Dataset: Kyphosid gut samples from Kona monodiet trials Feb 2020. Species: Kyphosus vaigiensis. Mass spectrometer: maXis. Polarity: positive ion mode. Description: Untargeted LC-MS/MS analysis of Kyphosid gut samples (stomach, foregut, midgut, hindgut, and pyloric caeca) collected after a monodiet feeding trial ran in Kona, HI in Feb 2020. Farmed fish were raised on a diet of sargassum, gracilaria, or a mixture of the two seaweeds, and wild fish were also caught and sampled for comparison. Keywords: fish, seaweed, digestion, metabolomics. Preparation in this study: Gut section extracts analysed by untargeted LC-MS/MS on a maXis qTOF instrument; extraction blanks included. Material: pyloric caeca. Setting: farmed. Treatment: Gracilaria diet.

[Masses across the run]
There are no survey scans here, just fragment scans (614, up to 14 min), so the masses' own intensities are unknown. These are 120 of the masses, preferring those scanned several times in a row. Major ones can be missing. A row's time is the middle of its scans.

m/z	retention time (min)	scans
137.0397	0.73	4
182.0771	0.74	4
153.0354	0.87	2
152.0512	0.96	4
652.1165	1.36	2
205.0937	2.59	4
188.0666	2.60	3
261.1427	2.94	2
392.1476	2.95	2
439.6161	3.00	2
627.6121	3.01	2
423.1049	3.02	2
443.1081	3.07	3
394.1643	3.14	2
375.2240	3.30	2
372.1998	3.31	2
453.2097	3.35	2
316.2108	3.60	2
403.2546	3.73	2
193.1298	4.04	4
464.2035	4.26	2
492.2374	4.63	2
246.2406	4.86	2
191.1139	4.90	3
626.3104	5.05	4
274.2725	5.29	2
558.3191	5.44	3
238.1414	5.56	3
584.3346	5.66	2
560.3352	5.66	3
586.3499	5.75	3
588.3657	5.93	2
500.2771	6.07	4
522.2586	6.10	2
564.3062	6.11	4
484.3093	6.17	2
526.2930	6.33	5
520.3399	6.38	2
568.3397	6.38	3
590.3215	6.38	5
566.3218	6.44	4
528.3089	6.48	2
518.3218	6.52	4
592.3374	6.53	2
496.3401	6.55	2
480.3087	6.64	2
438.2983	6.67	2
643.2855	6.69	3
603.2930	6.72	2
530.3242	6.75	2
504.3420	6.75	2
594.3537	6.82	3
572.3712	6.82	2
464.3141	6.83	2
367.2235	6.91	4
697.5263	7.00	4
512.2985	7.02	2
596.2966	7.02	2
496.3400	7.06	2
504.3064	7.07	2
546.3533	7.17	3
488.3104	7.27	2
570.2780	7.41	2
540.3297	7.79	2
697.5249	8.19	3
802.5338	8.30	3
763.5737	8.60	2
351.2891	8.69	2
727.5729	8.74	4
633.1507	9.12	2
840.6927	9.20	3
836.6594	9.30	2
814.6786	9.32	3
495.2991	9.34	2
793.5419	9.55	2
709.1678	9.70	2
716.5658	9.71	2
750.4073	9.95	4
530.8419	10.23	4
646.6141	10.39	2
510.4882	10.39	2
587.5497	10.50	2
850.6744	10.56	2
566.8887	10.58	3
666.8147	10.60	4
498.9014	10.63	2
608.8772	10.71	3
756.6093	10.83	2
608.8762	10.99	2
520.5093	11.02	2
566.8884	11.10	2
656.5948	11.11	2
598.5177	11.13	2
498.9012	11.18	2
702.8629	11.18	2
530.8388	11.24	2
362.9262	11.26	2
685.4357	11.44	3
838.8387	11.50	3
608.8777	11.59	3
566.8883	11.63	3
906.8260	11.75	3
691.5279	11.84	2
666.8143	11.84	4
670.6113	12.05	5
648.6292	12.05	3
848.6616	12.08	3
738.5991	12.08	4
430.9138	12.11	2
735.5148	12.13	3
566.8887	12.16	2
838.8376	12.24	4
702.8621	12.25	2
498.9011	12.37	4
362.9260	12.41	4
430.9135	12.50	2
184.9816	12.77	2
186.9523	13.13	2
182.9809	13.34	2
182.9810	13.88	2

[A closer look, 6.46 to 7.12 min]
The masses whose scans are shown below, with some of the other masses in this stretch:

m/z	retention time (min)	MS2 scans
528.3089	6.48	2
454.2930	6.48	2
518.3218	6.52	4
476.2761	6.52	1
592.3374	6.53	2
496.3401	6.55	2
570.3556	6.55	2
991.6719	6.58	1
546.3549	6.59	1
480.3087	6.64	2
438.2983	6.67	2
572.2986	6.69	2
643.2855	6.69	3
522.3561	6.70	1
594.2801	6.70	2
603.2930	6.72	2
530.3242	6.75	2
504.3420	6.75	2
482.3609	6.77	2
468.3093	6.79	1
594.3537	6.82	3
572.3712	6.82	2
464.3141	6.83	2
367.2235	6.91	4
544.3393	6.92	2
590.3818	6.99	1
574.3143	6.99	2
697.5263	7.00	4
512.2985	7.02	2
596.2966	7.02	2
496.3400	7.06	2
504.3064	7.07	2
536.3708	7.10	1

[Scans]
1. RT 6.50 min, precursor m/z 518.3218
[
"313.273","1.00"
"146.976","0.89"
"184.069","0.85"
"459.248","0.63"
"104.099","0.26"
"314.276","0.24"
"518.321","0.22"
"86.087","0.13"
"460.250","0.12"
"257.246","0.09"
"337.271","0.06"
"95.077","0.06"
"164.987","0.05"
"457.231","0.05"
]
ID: Likely the lipid LPC 16:0 (C24H50NO7P, [M+Na]+).

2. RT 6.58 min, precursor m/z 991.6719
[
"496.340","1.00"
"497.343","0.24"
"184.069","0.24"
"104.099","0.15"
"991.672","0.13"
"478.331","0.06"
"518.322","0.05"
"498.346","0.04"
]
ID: Comes out with scan 1, and the two masses fit one molecule, C24H50NO7P, as [M+Na]+ there and [2M+H]+ here. The ion is then C48H101N2O14P2+.
Fragment ions:
- m/z 991.672 C48H101N2O14P2+ (precursor)
- m/z 496.340 C24H51NO7P+

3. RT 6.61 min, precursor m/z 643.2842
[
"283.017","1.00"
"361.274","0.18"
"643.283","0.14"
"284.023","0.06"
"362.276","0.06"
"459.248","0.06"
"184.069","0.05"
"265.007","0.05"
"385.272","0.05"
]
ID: Ion formula C29H49NaO12P+; adduct and structure open. A better scan would help confirm this.

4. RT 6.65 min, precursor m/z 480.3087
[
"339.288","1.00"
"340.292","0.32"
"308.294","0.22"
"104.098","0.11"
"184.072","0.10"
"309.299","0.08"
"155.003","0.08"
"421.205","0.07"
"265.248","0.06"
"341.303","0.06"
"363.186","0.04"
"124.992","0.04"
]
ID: Ion formula C23H47NO7P+; adduct and structure open. A better scan would help confirm this.

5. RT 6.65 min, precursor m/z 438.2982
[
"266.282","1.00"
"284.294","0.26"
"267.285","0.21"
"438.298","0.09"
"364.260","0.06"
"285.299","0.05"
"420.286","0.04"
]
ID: Tentative composition C21H45NO6P+. Another ion of the same compound would help confirm this.

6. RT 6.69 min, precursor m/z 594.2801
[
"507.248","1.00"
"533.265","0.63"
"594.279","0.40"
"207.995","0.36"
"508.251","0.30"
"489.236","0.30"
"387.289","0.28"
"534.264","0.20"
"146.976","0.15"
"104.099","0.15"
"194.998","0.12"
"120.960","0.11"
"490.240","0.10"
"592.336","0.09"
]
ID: Likely the lipid LPS 22:5 (C28H46NO9P, [M+Na]+). (p = 0.75).
Fragment ions:
- m/z 594.279 C28H46NNaO9P+ (precursor)
- m/z 533.265 C27H43NaO7P+ (loss of CH3NO2)
- m/z 507.248 C25H41NaO7P+ (loss of C3H5NO2)
- m/z 387.289 C25H39O3+

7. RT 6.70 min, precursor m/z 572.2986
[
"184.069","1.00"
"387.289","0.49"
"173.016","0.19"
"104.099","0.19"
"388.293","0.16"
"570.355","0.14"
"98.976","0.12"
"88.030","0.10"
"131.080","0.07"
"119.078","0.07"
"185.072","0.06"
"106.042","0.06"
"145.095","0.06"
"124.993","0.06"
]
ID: Comes out with scan 6, and together they fit one molecule, C28H46NO9P, as [M+Na]+ there and [M+H]+ here. The ion is then C28H47NO9P+.

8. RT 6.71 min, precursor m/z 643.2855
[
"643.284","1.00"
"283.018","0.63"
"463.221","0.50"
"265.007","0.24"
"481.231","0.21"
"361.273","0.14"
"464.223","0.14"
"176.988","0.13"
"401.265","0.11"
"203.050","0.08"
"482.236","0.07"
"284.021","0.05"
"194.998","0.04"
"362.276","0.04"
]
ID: Ion formula C29H49NaO12P+; adduct and structure open.

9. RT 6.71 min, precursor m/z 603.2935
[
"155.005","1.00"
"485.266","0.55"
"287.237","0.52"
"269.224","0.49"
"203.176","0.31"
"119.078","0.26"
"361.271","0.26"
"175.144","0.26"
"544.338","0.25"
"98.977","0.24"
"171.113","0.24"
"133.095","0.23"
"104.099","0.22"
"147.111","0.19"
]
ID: Tentative composition C29H48O11P+. A better scan would help confirm this. Much of the strong signal is not assigned to this ion.

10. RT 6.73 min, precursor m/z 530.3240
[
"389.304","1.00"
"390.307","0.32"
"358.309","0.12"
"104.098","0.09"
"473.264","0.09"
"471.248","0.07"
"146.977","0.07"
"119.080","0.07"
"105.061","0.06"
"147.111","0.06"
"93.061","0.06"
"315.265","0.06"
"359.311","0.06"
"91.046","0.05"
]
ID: Ion formula C27H49NO7P+; adduct and structure open. (p = 0.99). Likely class: Glycerophospholipids.
Fragment ions:
- m/z 389.304 C25H41O3+

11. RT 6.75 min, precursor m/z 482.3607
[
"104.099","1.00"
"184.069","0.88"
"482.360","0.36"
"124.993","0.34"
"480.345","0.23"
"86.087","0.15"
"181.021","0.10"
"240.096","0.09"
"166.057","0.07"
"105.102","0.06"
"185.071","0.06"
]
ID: Ion formula C24H53NO6P+; adduct and structure open. Much of the strong signal is not assigned to this ion.

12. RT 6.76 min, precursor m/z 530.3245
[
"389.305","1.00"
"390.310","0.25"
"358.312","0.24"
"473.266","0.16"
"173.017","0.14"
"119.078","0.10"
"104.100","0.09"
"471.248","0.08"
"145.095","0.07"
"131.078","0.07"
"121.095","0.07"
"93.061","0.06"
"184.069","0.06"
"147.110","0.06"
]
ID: Ion formula C27H49NO7P+; adduct and structure open. (p = 0.99). Likely class: Glycerophospholipids.
Fragment ions:
- m/z 473.266 C24H42O7P+ (loss of C3H7N)
- m/z 389.305 C25H41O3+
- m/z 358.312 C24H40NO+

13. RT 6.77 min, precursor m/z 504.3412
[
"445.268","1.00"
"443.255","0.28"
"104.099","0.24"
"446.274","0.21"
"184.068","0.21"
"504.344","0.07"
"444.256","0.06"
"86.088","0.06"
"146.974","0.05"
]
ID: Tentatively the lipid LPC O-16:0 (C24H52NO6P, [M+Na]+). (p = 0.61).
Fragment ions:
- m/z 504.344 C24H52NNaO6P+ (precursor)
- m/z 445.268 C21H43NaO6P+ (loss of C3H9N)

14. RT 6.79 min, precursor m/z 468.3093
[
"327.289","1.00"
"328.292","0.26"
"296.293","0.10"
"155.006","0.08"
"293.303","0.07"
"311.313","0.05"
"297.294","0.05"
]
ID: Fragments are those of a lysophosphatidylethanolamine. Mass fits LPE 17:0, C22H46NO7P, as [M+H]+.
Fragment ions:
- m/z 327.289 C20H39O3+

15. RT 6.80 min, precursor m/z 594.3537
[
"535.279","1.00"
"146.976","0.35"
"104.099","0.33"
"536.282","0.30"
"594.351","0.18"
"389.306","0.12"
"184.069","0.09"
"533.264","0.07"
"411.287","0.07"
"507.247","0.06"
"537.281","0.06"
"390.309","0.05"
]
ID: Likely formula C30H54NO7P ([M+Na]+, ion C30H54NNaO7P+). (p = 0.78). Likely class: Glycerophospholipids.
Fragment ions:
- m/z 594.351 C30H54NNaO7P+ (precursor)
- m/z 535.279 C27H45NaO7P+ (loss of C3H9N)
- m/z 507.247 C25H41NaO7P+ (loss of C5H13N)
- m/z 389.306 C25H41O3+

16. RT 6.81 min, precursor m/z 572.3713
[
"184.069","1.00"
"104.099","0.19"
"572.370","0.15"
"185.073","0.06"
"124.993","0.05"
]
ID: Comes out with scan 15, and the two masses fit one molecule, C30H54NO7P, as [M+Na]+ there and [M+H]+ here. The ion is then C30H55NO7P+.

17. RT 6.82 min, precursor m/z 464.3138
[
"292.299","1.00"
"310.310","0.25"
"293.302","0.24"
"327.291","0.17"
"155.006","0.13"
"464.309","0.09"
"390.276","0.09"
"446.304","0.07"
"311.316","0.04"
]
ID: Likely formula C23H46NO6P ([M+H]+, ion C23H47NO6P+). (p = 0.98). Likely class: Glycerophospholipids.
Possible structures for C23H46NO6P [M+H]+ (probability):
- CCCCCC=CCC=CCCCCCCCCNCCOP(=O)(O)OCC(O)CO (in silico) (0.14)
- other (0.86)
Fragment ions:
- m/z 464.309 C23H47NO6P+ (precursor)
- m/z 446.304 C23H45NO5P+ (loss of H2O)
- m/z 390.276 C20H41NO4P+ (loss of C3H6O2)
- m/z 327.291 C20H39O3+
- m/z 310.310 C20H40NO+
- m/z 292.299 C20H38N+

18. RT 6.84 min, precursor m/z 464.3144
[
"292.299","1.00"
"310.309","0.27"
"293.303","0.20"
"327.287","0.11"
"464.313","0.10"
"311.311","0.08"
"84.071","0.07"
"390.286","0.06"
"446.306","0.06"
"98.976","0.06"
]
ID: Lipid LPE O-18:2 (C23H46NO6P, [M+H]+), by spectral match. Class: ether lysophosphatidylethanolamine.
Fragment ions:
- m/z 464.313 C23H47NO6P+ (precursor)
- m/z 292.299 C20H38N+

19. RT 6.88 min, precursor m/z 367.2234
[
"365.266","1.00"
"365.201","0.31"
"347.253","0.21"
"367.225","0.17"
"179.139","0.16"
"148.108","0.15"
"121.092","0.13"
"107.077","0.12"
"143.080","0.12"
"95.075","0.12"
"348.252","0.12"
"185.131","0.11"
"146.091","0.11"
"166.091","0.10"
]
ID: Tentative composition C22H32NaO3+. A better scan would help confirm this. Much of the strong signal is not assigned to this ion.

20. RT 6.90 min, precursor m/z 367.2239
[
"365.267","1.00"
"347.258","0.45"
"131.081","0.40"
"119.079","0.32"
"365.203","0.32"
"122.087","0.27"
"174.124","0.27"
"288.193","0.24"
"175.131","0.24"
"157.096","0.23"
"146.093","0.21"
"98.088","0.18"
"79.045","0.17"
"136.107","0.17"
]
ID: Tentative composition C22H32NaO3+. A better scan would help confirm this. Much of the strong signal is not assigned to this ion.

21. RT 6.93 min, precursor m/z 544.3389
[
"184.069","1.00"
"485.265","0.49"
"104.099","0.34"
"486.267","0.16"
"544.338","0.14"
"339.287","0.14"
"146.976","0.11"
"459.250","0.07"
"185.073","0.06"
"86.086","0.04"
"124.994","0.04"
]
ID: Tentative composition C28H51NO7P+.

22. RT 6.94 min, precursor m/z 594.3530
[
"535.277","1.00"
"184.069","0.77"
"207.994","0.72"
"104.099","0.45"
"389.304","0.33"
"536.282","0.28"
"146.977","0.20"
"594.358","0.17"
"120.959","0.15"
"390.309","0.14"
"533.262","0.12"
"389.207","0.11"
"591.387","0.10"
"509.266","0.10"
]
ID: Tentative composition C30H54NNaO7P+. A better scan would help confirm this.

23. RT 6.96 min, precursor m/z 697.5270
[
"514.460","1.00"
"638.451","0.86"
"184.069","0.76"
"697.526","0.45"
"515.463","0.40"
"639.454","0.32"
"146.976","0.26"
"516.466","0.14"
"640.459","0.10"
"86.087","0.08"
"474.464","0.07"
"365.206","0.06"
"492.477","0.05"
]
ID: Likely formula C37H75N2O6P ([M+Na]+, ion C37H75N2NaO6P+). (p = 0.96).
Fragment ions:
- m/z 697.526 C37H75N2NaO6P+ (precursor)
- m/z 638.451 C34H66NNaO6P+ (loss of C3H9N)
- m/z 492.477 C32H62NO2+
- m/z 474.464 C30H61NNaO+

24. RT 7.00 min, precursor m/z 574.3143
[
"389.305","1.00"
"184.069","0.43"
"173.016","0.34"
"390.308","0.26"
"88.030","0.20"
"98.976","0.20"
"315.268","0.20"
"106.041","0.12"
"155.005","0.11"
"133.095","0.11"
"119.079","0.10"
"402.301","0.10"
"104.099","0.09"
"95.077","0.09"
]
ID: Likely the lipid LPS 22:4 (C28H48NO9P, [M+H]+). (p = 0.86).
Fragment ions:
- m/z 402.301 C25H40NO3+
- m/z 389.305 C25H41O3+
- m/z 315.268 C22H35O+

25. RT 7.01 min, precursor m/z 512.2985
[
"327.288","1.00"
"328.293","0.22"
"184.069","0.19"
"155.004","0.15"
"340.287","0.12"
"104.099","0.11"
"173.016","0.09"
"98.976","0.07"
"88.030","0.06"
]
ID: Ion formula C23H47NO9P+; adduct and structure open. (p = 0.97). Likely class: Glycerophospholipids.
Fragment ions:
- m/z 327.288 C20H39O3+

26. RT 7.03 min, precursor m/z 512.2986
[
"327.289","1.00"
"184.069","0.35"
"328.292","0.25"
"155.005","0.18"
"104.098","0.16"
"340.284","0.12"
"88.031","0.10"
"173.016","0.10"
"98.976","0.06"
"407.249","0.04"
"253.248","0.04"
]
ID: Tentatively the lipid LPS 17:0 (C23H46NO9P, [M+H]+). (p = 0.64).
Fragment ions:
- m/z 340.284 C20H38NO3+
- m/z 327.289 C20H39O3+

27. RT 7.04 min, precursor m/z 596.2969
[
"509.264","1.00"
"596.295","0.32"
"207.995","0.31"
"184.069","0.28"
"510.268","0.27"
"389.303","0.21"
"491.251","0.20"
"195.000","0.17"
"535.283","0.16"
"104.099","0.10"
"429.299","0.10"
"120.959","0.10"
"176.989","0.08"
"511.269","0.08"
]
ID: Comes out with scan 24, and the two masses fit one molecule, C28H48NO9P, as [M+H]+ there and [M+Na]+ here. Tentatively the lipid LPS 22:4 (C28H48NO9P, [M+Na]+). (p = 0.57).
Fragment ions:
- m/z 596.295 C28H48NNaO9P+ (precursor)
- m/z 509.264 C25H43NaO7P+ (loss of C3H5NO2)
- m/z 389.303 C23H42NaO3+

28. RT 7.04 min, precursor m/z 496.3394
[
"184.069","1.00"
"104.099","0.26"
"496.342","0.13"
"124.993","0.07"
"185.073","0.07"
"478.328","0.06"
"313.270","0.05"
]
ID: Ion formula C24H51NO7P+; adduct and structure open. A better scan would help confirm this.

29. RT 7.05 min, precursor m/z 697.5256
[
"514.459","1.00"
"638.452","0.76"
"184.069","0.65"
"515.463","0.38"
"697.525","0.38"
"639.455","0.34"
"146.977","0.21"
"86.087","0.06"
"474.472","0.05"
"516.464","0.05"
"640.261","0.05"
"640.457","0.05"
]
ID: Likely formula C37H75N2O6P ([M+Na]+, ion C37H75N2NaO6P+). (p = 0.98). Likely class: Sphingolipids.
Fragment ions:
- m/z 697.525 C37H75N2NaO6P+ (precursor)
- m/z 638.452 C34H66NNaO6P+ (loss of C3H9N)
- m/z 514.459 C32H61NNaO2+

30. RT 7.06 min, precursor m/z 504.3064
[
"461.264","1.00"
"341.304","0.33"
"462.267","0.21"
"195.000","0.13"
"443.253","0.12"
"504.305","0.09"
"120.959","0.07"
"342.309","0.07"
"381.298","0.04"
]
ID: Level 3: C23H48NO7P | [M+Na]+ | LPE 18:0 or isomer. Belongs to lysophosphatidylethanolamine.
Fragment ions:
- m/z 504.305 C23H48NNaO7P+ (precursor)
- m/z 461.264 C21H43NaO7P+ (loss of C2H5N)
- m/z 443.253 C21H41NaO6P+ (loss of C2H7NO)
- m/z 381.298 C21H42NaO4+
- m/z 341.304 C21H41O3+

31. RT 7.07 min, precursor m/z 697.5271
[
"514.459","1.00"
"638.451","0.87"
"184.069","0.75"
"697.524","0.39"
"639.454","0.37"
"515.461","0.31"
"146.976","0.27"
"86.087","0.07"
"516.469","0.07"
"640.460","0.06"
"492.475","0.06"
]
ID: Likely formula C37H75N2O6P ([M+Na]+, ion C37H75N2NaO6P+). (p = 0.96).
Fragment ions:
- m/z 697.524 C37H75N2NaO6P+ (precursor)
- m/z 638.451 C34H66NNaO6P+ (loss of C3H9N)
- m/z 514.459 C32H61NNaO2+
- m/z 492.475 C30H63NNaO2+

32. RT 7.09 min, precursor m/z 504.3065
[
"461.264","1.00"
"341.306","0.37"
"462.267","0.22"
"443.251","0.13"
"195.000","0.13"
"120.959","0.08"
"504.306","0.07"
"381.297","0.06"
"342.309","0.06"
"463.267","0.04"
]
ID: [M+Na]+ of C23H48NO7P. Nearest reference: LPE 18:0; the fit is partial. Branching and the place of the chain on the backbone are not determined. Belongs to lysophosphatidylethanolamine.
Fragment ions:
- m/z 504.306 C23H48NNaO7P+ (precursor)
- m/z 461.264 C21H43NaO7P+ (loss of C2H5N)
- m/z 443.251 C21H41NaO6P+ (loss of C2H7NO)
- m/z 381.297 C21H42NaO4+
- m/z 341.306 C21H41O3+

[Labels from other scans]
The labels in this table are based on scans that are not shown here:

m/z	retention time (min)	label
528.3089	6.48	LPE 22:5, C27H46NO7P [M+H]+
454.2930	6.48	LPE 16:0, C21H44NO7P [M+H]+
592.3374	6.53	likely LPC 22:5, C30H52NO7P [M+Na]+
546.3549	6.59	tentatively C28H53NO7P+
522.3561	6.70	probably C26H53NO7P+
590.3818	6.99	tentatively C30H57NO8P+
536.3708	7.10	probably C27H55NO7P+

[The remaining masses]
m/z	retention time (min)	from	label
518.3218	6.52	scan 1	likely LPC 16:0, C24H50NO7P [M+Na]+
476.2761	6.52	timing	probably [M+Na]+ of the molecule that gives 454.2930 (LPE 16:0)
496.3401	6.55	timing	probably [M+H]+ of the molecule that gives 518.3218 (likely LPC 16:0)
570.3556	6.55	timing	probably [M+H]+ of the molecule that gives 592.3374 (likely LPC 22:5)
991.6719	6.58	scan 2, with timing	probably [2M+H]+ of the molecule that gives 518.3218 (likely LPC 16:0)
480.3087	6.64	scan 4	probably C23H47NO7P+
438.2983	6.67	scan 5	tentatively C21H45NO6P+
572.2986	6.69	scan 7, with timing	probably [M+H]+ of the molecule that gives 594.2801 (likely LPS 22:5)
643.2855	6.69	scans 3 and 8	probably C29H49NaO12P+
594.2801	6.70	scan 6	likely LPS 22:5, C28H46NO9P [M+Na]+
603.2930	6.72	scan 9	tentatively C29H48O11P+ (the spectrum may be mixed)
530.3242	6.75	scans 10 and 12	C27H49NO7P+
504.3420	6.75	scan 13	tentatively LPC O-16:0, C24H52NO6P [M+Na]+
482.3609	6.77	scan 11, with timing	probably [M+H]+ of the molecule that gives 504.3420 (tentatively LPC O-16:0)
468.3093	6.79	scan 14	LPE 17:0, C22H46NO7P [M+H]+
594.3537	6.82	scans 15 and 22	probably C30H54NO7P [M+Na]+
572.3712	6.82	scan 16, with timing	probably [M+H]+ of the molecule that gives 594.3537 (C30H54NO7P)
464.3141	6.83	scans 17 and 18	putatively LPE O-18:2, C23H46NO6P [M+H]+
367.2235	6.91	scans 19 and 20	tentatively C22H32NaO3+ (the spectrum may be mixed)
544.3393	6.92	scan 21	tentatively C28H51NO7P+
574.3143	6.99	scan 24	likely LPS 22:4, C28H48NO9P [M+H]+
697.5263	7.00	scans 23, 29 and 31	probably C37H75N2O6P [M+Na]+
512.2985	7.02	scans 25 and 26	tentatively LPS 17:0, C23H46NO9P [M+H]+
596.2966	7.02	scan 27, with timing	probably [M+Na]+ of the molecule that gives 574.3143 (likely LPS 22:4)
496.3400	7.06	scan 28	probably C24H51NO7P+
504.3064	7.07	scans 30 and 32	tentatively LPE 18:0 or an isomer, C23H48NO7P [M+Na]+

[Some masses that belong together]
- At 6.48 min, 2 masses probably come from one molecule, LPE 16:0 (C21H44NO7P): 454.2930 [M+H]+ and 476.2761 [M+Na]+.
- At 6.52 min, 3 masses probably come from one molecule, likely LPC 16:0 (C24H50NO7P): 518.3218 [M+Na]+, 496.3401 [M+H]+ and 991.6719 [2M+H]+.
- At 6.53 min, 2 masses probably come from one molecule, likely LPC 22:5 (C30H52NO7P): 592.3374 [M+Na]+ and 570.3556 [M+H]+.
- At 6.70 min, 2 masses probably come from one molecule, likely LPS 22:5 (C28H46NO9P): 594.2801 [M+Na]+ and 572.2986 [M+H]+.
- At 6.75 min, 2 masses probably come from one molecule, tentatively LPC O-16:0 (C24H52NO6P): 504.3420 [M+Na]+ and 482.3609 [M+H]+.
- At 6.82 min, 2 masses probably come from one molecule, C30H54NO7P: 594.3537 [M+Na]+ and 572.3712 [M+H]+.
- At 6.99 min, 2 masses probably come from one molecule, likely LPS 22:4 (C28H48NO9P): 574.3143 [M+H]+ and 596.2966 [M+Na]+.